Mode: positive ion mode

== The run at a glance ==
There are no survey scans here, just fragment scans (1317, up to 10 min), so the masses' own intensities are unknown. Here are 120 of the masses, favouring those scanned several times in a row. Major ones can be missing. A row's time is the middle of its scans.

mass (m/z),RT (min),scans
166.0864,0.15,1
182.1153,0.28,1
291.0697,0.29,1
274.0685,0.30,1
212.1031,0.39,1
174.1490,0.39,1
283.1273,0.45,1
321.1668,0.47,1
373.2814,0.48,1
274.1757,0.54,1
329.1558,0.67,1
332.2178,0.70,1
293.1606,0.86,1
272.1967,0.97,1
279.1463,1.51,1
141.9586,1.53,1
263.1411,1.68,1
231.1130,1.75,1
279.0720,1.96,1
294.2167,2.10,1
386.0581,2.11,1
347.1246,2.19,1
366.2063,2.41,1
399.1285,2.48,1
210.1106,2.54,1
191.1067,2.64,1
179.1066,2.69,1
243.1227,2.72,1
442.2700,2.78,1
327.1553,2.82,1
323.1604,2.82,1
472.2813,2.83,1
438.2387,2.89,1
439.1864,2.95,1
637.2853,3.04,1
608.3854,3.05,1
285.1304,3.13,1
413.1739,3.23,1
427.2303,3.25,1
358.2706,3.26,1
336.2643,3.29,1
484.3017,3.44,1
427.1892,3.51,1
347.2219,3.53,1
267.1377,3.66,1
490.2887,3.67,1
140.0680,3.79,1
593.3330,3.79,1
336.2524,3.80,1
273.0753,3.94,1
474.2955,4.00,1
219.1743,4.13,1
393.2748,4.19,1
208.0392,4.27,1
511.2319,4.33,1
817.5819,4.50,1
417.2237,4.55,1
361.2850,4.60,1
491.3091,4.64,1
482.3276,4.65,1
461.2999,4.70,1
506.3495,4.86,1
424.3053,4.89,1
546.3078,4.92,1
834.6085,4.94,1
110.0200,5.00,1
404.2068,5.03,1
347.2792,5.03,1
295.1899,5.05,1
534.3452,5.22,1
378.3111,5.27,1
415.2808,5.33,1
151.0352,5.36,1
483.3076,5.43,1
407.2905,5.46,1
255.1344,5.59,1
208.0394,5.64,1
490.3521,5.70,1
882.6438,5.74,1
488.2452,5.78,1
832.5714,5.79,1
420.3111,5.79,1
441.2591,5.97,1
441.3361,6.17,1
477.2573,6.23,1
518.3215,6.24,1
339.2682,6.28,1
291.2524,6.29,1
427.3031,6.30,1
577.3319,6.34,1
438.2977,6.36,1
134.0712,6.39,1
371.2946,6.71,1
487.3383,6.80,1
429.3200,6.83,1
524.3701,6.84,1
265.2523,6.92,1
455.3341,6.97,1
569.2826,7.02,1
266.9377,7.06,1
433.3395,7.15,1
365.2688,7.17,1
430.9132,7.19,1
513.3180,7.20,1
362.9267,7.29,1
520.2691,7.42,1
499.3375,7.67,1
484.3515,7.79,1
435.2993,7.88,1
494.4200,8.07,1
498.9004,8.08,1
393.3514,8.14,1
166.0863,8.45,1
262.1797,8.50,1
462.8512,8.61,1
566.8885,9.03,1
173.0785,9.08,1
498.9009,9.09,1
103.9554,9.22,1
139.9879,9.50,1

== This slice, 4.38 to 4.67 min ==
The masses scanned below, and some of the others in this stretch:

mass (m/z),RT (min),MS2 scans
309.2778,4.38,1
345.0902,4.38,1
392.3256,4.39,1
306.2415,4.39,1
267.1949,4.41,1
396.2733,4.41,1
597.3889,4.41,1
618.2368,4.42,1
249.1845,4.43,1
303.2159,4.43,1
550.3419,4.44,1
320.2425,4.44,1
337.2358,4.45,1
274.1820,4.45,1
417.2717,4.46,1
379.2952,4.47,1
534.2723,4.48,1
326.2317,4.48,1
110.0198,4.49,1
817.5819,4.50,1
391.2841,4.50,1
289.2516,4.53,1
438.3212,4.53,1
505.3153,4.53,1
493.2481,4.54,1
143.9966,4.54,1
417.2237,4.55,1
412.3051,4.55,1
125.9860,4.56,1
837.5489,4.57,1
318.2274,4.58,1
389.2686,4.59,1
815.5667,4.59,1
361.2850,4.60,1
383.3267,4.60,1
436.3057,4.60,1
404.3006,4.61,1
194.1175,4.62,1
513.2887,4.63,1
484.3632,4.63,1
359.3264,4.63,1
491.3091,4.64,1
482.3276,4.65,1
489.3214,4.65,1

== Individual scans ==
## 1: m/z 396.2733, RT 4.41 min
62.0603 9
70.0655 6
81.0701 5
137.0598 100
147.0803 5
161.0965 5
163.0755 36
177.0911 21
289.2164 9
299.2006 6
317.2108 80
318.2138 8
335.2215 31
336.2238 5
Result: Assigned ions: 317.2108 C20H29O3+, 137.0598 C8H9O2+. Ion C22H38NO5+, likely [M+NH4]+ of C22H34O5; structure open.

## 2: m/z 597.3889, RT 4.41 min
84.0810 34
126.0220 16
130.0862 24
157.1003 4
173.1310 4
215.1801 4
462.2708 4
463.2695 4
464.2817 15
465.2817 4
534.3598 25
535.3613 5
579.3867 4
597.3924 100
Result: Small ions: 84.0810 C5H10N+. Possible markers: 84.0810 (lysine or pipecolate immonium). Formula: undetermined. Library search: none.

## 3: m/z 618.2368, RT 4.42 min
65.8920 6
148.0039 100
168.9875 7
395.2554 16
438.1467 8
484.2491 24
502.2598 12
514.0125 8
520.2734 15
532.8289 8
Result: Tentatively 3-Sulfocholyltaurine, CC(CCC(=O)NCCS(=O)(=O)O)C1CCC2C3C(O)CC4CC(OS(=O)(=O)O)CCC4(C)C3CC(O)C12C or a related isomer (C26H45NO10S2, [M+Na]+). Class: Steroids and steroid derivatives.
Structure candidates for C26H45NO10S2 [M+Na]+, most likely first: 3-Sulfocholyltaurine, CC(CCC(=O)NCCS(=O)(=O)O)C1CCC2C3C(O)CC4CC(OS(=O)(=O)O)CCC4(C)C3CC(O)C12C 13%; CC(CCC(=O)NCCS(=O)(=O)O)C1CCC2C3C(OS(=O)(=O)O)CC4CC(O)CCC4(C)C3CC(O)C12C 9%; CC(CCC(=O)NCCS(=O)(=O)O)C1CCC2C3C(OS(=O)(=O)O)C(O)C4CC(O)CCC4(C)C3CCC12C 7%; other 71%

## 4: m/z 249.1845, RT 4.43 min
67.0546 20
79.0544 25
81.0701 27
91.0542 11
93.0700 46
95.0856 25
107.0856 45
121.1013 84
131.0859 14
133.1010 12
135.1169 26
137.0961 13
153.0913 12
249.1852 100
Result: Peaks explained: 121.1013 C9H13+, 107.0856 C8H11+, 93.0700 C7H9+, 81.0701 C6H9+. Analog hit: FA 18:3;O | [M+H-H2O]+ | delta -28.0313 | -C2H4. Ion formula C16H25O2+. The link is tentative.

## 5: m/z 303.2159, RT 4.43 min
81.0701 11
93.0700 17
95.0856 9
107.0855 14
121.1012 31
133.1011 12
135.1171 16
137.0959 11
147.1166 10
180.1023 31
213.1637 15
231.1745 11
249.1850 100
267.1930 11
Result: Fragment formulas: 249.1850 C16H25O2+, 213.1637 C16H21+, 135.1171 C10H15+, 121.1012 C9H13+, 107.0855 C8H11+, 93.0700 C7H9+. Ion C16H31O5+, likely [M+H]+ of C16H30O5; structure open.

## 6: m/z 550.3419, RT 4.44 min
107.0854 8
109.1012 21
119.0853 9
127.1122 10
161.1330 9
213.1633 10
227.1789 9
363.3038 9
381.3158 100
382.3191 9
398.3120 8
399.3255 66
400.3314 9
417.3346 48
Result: Assigned ions: 227.1789 C17H23+, 213.1633 C16H21+, 161.1330 C12H17+, 127.1122 C8H15O+, 119.0853 C9H11+, 109.1012 C8H13+. Ion C27H52NO8S+, likely [M+NH4]+ of C27H48O8S; structure open.

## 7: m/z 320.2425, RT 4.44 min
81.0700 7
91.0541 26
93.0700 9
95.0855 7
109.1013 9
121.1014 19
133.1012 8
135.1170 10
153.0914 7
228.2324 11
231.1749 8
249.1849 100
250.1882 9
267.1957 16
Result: Appears at about the same time as scan 5, and together they fit one molecule, C16H30O5, as [M+H]+ there and [M+NH4]+ here. So this ion is probably C16H34NO5+.

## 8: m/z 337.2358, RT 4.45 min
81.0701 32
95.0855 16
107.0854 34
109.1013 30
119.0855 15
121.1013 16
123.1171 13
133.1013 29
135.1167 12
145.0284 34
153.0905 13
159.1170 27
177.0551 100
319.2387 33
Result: Fragments: 177.0551 C10H9O3+, 145.0284 C9H5O2+, 107.0854 C8H11+, 81.0701 C6H9+. Tentative composition C20H33O4+.

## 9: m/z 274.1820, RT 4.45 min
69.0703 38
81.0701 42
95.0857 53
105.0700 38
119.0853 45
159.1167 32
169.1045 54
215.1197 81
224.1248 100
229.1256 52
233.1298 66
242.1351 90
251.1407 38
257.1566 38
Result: Losses from the precursor: NH3 to 257.1566, C2H7N to 229.1256. Tentative composition C14H28NO2S+. A better scan would help confirm this.

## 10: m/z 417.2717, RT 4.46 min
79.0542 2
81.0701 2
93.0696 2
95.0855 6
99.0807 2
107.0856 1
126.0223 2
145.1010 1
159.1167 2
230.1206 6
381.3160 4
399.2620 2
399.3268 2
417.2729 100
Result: Losses from the precursor: H2O to 399.2620. Ion C22H38N2NaO4+, likely [M+Na]+ of C22H38N2O4; structure open. Another ion of the same compound would help confirm this.

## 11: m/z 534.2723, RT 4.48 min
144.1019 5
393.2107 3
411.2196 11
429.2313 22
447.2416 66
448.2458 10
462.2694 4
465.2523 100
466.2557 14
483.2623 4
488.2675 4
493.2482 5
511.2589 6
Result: Candidate ion formulas, none certain: C25H44NO9S+, score 0.54. If right, neutral C25H43NO9S, [M+H]+. Under C25H44NO9S+: fragment formulas: 465.2523 C22H41O8S+, 447.2416 C22H39O7S+, 429.2313 C22H37O6S+, 411.2196 C22H35O5S+. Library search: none.

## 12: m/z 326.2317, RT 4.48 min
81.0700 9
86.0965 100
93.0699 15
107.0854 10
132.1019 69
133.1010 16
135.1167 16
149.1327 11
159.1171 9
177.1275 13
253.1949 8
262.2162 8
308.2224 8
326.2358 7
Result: Fragments: 177.1275 C12H17O+, 135.1167 C10H15+, 133.1010 C10H13+, 132.1019 C6H14NO2+, 93.0699 C7H9+, 86.0965 C5H12N+. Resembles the [M+H]+ spectrum of JA-L-Ile (CCC=CCC1C(=O)CCC1CC(=O)NC(C(=O)O)C(C)CC, m/z 324.2169); the precursor differs by +H2. So [M+H]+ of C18H31NO4. Treat the relationship as a lead only.

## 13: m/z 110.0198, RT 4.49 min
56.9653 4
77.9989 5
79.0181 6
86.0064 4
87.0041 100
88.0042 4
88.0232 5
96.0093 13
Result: Reads as inorganic or metal-containing ion. A better scan would help confirm this.

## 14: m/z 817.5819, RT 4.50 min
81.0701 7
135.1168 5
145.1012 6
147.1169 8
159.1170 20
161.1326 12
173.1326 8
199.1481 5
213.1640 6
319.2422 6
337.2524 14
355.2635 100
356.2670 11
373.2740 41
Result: Assigned ions: 373.2740 C24H37O3+, 355.2635 C24H35O2+, 159.1170 C12H15+. Composition C48H81O10+; not identified further.

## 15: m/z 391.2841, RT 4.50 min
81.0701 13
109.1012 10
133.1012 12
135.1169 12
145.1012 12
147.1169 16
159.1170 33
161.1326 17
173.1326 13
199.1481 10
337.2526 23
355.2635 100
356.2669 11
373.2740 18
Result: Fragments: 373.2740 C24H37O3+, 355.2635 C24H35O2+, 337.2526 C24H33O+, 159.1170 C12H15+. Ion C24H39O4+, likely [M+H]+ of C24H38O4; structure open. Class: Steroids and steroid derivatives.
Structure candidates for C24H38O4 [M+H]+, most likely first: CC(CCC(=O)O)C1CCC2C3CC(=O)C4CC(O)CCC4(C)C3CCC12C 9%; 3beta,7beta-Dihydroxychol-5-en-24-oic Acid, CC(CCC(=O)O)C1CCC2C3C(O)C=C4CC(O)CCC4(C)C3CCC12C 5%; other 86%

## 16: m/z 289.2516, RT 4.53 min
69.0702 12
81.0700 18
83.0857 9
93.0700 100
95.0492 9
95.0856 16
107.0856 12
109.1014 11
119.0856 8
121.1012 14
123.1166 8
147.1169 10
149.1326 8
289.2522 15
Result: Peaks explained: 93.0700 C7H9+, 81.0700 C6H9+. Composition C20H33O+; not identified further.

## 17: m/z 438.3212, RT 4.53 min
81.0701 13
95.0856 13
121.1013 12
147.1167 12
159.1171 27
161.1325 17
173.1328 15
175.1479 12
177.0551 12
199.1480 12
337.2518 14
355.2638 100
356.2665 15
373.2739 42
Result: Peaks explained: 373.2739 C24H37O3+, 355.2638 C24H35O2+, 159.1171 C12H15+. Tentative composition C25H44NO5+.

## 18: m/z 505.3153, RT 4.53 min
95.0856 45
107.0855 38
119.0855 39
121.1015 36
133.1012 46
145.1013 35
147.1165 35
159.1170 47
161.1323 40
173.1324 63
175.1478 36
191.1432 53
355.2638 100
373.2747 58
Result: Peaks explained: 373.2747 C24H37O3+, 355.2638 C24H35O2+, 173.1324 C13H17+. Composition C29H45O7+; not identified further.

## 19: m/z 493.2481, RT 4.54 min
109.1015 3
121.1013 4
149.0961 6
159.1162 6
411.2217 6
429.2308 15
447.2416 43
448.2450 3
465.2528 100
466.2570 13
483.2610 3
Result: Losses from the precursor: CO to 465.2528, CH2O2 to 447.2416, CH2O2 + H2O to 429.2308. Candidate ion formulas, none certain: C32H33N2O3+, score 0.79. If right, neutral C32H32N2O3, [M+H]+. Under C32H33N2O3+: assigned ions: 465.2528 C31H33N2O2+, 447.2416 C31H31N2O+, 159.1162 C12H15+, 149.0961 C10H13O+. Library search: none.

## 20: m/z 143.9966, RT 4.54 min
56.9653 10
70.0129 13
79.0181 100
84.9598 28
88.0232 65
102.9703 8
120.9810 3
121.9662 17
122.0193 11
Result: Reads as inorganic or metal-containing ion. A better scan would help confirm this.

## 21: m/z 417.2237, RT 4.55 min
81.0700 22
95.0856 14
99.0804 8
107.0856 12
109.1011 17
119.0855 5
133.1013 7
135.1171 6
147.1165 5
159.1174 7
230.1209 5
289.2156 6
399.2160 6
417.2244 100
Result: Peaks explained: 133.1013 C10H13+, 109.1011 C8H13+, 107.0856 C8H11+, 99.0804 C6H11O+, 95.0856 C7H11+, 81.0700 C6H9+. Ion C22H34NaO6+, likely [M+Na]+ of C22H34O6; structure open.

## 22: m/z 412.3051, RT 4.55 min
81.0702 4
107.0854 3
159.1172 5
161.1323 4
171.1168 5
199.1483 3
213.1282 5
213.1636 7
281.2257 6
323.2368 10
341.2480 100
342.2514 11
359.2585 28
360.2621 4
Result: Assigned ions: 359.2585 C23H35O3+, 341.2480 C23H33O2+. Tentatively Norcholic acid, CC(CC(=O)O)C1CCC2C3C(O)CC4CC(O)CCC4(C)C3CC(O)C12C (C23H38O5, [M+NH4]+). Class: Steroids and steroid derivatives.
Structure candidates for C23H38O5 [M+NH4]+, most likely first: Norcholic acid, CC(CC(=O)O)C1CCC2C3C(O)CC4CC(O)CCC4(C)C3CC(O)C12C 53%; CC(CCC(=O)O)C1CCC2C1C(O)CC1C2C(O)CC2CC(O)CCC21C 8%; CC(CCC(=O)O)C1CCC2C3C(O)CC4CC(O)CCC4C3CC(O)C12C 5%; Noravicholic acid, CC(CC(=O)O)C1C(O)CC2C3C(O)CC4CC(O)CCC4(C)C3CCC21C 4%; CC(CCC(=O)O)C1C(O)CC2C1CCC1C2C(O)CC2CC(O)CCC21C 4%; other 26%

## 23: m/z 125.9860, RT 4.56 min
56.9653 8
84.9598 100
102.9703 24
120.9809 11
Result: Reads as calcium adduct ion (CaC3H4NO2+).

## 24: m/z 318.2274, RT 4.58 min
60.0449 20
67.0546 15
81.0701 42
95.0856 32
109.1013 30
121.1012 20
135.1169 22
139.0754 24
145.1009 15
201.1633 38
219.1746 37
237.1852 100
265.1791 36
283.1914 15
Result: Fragment formulas: 237.1852 C15H25O2+, 201.1633 C15H21+, 81.0701 C6H9+. Ion C16H32NO5+, likely [M+NH4]+ of C16H28O5; structure open.

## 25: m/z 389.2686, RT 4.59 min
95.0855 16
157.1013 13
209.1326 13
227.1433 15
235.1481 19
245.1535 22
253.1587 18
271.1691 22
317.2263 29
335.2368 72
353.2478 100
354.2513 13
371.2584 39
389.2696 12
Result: Composition C24H37O4+; not identified further. Class: Steroids and steroid derivatives.

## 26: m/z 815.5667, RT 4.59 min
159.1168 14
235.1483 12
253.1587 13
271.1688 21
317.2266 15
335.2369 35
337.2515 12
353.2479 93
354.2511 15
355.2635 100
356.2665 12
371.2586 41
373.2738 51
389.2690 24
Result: Small ions: 159.1168 C12H15+. Formula: undetermined. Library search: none.

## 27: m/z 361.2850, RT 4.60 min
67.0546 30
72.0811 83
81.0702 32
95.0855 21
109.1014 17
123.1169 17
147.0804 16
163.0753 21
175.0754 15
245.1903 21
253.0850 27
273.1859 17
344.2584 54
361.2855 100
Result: Assigned ions: 344.2584 C22H34NO2+, 81.0702 C6H9+, 72.0811 C4H10N+, 67.0546 C5H7+. Composition C22H37N2O2+; not identified further.

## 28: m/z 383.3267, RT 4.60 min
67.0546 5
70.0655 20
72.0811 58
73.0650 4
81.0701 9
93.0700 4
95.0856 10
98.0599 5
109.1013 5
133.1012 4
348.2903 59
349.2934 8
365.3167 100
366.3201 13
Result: Fragment formulas: 365.3167 C22H41N2O2+, 348.2903 C22H38NO2+, 95.0856 C7H11+, 81.0701 C6H9+, 72.0811 C4H10N+, 70.0655 C4H8N+. Ion C22H43N2O3+, likely [M+H]+ of C22H42N2O3; structure open.

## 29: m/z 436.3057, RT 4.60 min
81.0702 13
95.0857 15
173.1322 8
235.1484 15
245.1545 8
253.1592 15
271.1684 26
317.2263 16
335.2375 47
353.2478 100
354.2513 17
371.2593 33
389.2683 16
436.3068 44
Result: Fragments: 389.2683 C24H37O4+, 371.2593 C24H35O3+, 353.2478 C24H33O2+, 335.2375 C24H31O+, 317.2263 C24H29+, 235.1484 C18H19+. Ion C25H42NO5+; neutral C25H41NO5, RDBE 6; structure open.

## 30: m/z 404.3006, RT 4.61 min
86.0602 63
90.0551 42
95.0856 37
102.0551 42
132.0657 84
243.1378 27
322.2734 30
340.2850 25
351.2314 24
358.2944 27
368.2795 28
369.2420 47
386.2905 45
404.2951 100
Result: Losses from the precursor: H2O to 386.2905, 2 H2O to 368.2795, CH2O2 to 358.2944, CH2O2 + H2O to 340.2850. Small ions: 132.0657 C5H10NO3+, 102.0551 C4H8NO2+, 95.0856 C7H11+, 90.0551 C3H8NO2+, 86.0602 C4H8NO+. Formula: undetermined. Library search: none.

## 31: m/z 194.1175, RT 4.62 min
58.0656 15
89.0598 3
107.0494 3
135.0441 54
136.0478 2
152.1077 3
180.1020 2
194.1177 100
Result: Losses from the precursor: C3H9N to 135.0441. Peaks explained: 152.1077 C9H14NO+, 135.0441 C8H7O2+, 107.0494 C7H7O+, 58.0656 C3H8N+. Tentatively (4-carboxyphenyl)methyl-trimethylazanium, C[N+](C)(C)Cc1ccc(C(=O)O)cc1 (C11H16NO2, [M]+).
Structure candidates for C11H16NO2 [M]+, most likely first: (4-carboxyphenyl)methyl-trimethylazanium, C[N+](C)(C)Cc1ccc(C(=O)O)cc1 57%; (3-carboxyphenyl)methyl-trimethylazanium, C[N+](C)(C)Cc1cccc(C(=O)O)c1 6%; other 37%

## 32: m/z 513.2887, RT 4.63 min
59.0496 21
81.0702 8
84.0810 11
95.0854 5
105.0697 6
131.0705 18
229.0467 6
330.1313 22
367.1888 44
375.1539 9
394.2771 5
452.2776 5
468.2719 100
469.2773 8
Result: Small ions: 131.0705 C6H11O3+, 105.0697 C8H9+, 84.0810 C5H10N+, 81.0702 C6H9+, 59.0496 C3H7O+. Formula: undetermined. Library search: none.

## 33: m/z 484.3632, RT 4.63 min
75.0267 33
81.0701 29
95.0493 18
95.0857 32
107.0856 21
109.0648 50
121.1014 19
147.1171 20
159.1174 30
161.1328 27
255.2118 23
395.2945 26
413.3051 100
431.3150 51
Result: Ion C27H50NO6+, likely [M+NH4]+ of C27H46O6; structure open. Class: Steroids and steroid derivatives.

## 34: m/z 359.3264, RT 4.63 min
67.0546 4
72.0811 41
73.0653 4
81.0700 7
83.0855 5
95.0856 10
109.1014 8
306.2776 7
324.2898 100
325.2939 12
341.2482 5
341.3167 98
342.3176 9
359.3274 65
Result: Peaks explained: 341.3167 C20H41N2O2+, 324.2898 C20H38NO2+, 72.0811 C4H10N+. Ion C20H43N2O3+, likely [M+H]+ of C20H42N2O3; structure open.
Structure candidates for C20H42N2O3 [M+H]+, most likely first: NCCCCNC(=O)CCCCCCCCC(O)CCCCCCO (in silico) 9%; NCCCCNC(=O)CCCCCCCC(O)CCCCCCCO (in silico) 7%; other 84%

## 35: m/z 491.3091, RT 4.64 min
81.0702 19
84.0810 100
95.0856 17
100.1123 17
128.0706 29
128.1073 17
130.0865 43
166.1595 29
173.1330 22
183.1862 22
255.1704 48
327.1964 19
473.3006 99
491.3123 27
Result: Losses from the precursor: H2O to 473.3006. Assigned product ions: 473.3006 C27H41N2O5+, 255.1704 C13H23N2O3+, 84.0810 C5H10N+. Tentative composition C27H43N2O6+.

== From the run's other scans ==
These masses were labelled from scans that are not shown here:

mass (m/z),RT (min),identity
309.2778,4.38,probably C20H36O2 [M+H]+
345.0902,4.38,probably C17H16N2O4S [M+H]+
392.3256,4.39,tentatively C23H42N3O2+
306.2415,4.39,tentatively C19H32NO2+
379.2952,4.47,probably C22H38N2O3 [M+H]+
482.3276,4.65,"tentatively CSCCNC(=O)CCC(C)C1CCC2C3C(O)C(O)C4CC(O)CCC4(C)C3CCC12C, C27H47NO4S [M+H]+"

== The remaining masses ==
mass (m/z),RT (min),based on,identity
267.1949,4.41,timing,probably [M+H-2H2O]+ of the molecule that gives 303.2159 (C16H30O5)
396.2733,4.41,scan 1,probably C22H34O5 [M+NH4]+
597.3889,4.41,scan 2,unlabelled
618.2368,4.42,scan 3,"tentatively 3-Sulfocholyltaurine or an isomer, C26H45NO10S2 [M+Na]+"
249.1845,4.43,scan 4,C16H25O2+
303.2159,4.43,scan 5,probably C16H30O5 [M+H]+
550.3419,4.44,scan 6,probably C27H48O8S [M+NH4]+
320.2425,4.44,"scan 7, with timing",probably [M+NH4]+ of the molecule that gives 303.2159 (C16H30O5)
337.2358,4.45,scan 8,tentatively C20H33O4+
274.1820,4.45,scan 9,tentatively C14H28NO2S+
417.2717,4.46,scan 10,probably C22H38N2O4 [M+Na]+
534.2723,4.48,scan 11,unlabelled
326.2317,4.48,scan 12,probably C18H31NO4 [M+H]+
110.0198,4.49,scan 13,probably an inorganic or metal-containing ion
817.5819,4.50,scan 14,C48H81O10+
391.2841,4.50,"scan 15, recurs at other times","probably C24H38O4 [M+H]+ (perhaps background, or a peak's tail)"
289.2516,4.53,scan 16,C20H33O+
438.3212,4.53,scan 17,tentatively C25H44NO5+
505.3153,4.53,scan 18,C29H45O7+
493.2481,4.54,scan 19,unlabelled
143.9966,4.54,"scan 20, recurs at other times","probably an inorganic or metal-containing ion (perhaps background, or a peak's tail)"
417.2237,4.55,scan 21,probably C22H34O6 [M+Na]+
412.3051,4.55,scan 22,"tentatively Norcholic acid, C23H38O5 [M+NH4]+"
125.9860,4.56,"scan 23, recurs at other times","probably a calcium adduct ion (perhaps background, or a peak's tail)"
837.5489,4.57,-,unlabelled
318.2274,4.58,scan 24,probably C16H28O5 [M+NH4]+
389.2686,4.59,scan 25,C24H37O4+
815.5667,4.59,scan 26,unlabelled
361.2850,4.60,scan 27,C22H37N2O2+
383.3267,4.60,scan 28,probably C22H42N2O3 [M+H]+
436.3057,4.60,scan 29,C25H42NO5+
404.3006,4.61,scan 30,unlabelled
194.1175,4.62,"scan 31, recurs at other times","tentatively (4-carboxyphenyl)methyl-trimethylazanium, C11H16NO2 [M]+, usually a lab contaminant (perhaps background, or a peak's tail)"
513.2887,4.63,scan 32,unlabelled
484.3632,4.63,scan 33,probably C27H46O6 [M+NH4]+
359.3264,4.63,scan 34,probably C20H42N2O3 [M+H]+
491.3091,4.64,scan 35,tentatively C27H43N2O6+
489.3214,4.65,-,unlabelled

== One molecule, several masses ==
- At 4.43 min, 3 masses probably come from one molecule, C16H30O5: 303.2159 [M+H]+, 320.2425 [M+NH4]+ and 267.1949 [M+H-2H2O]+.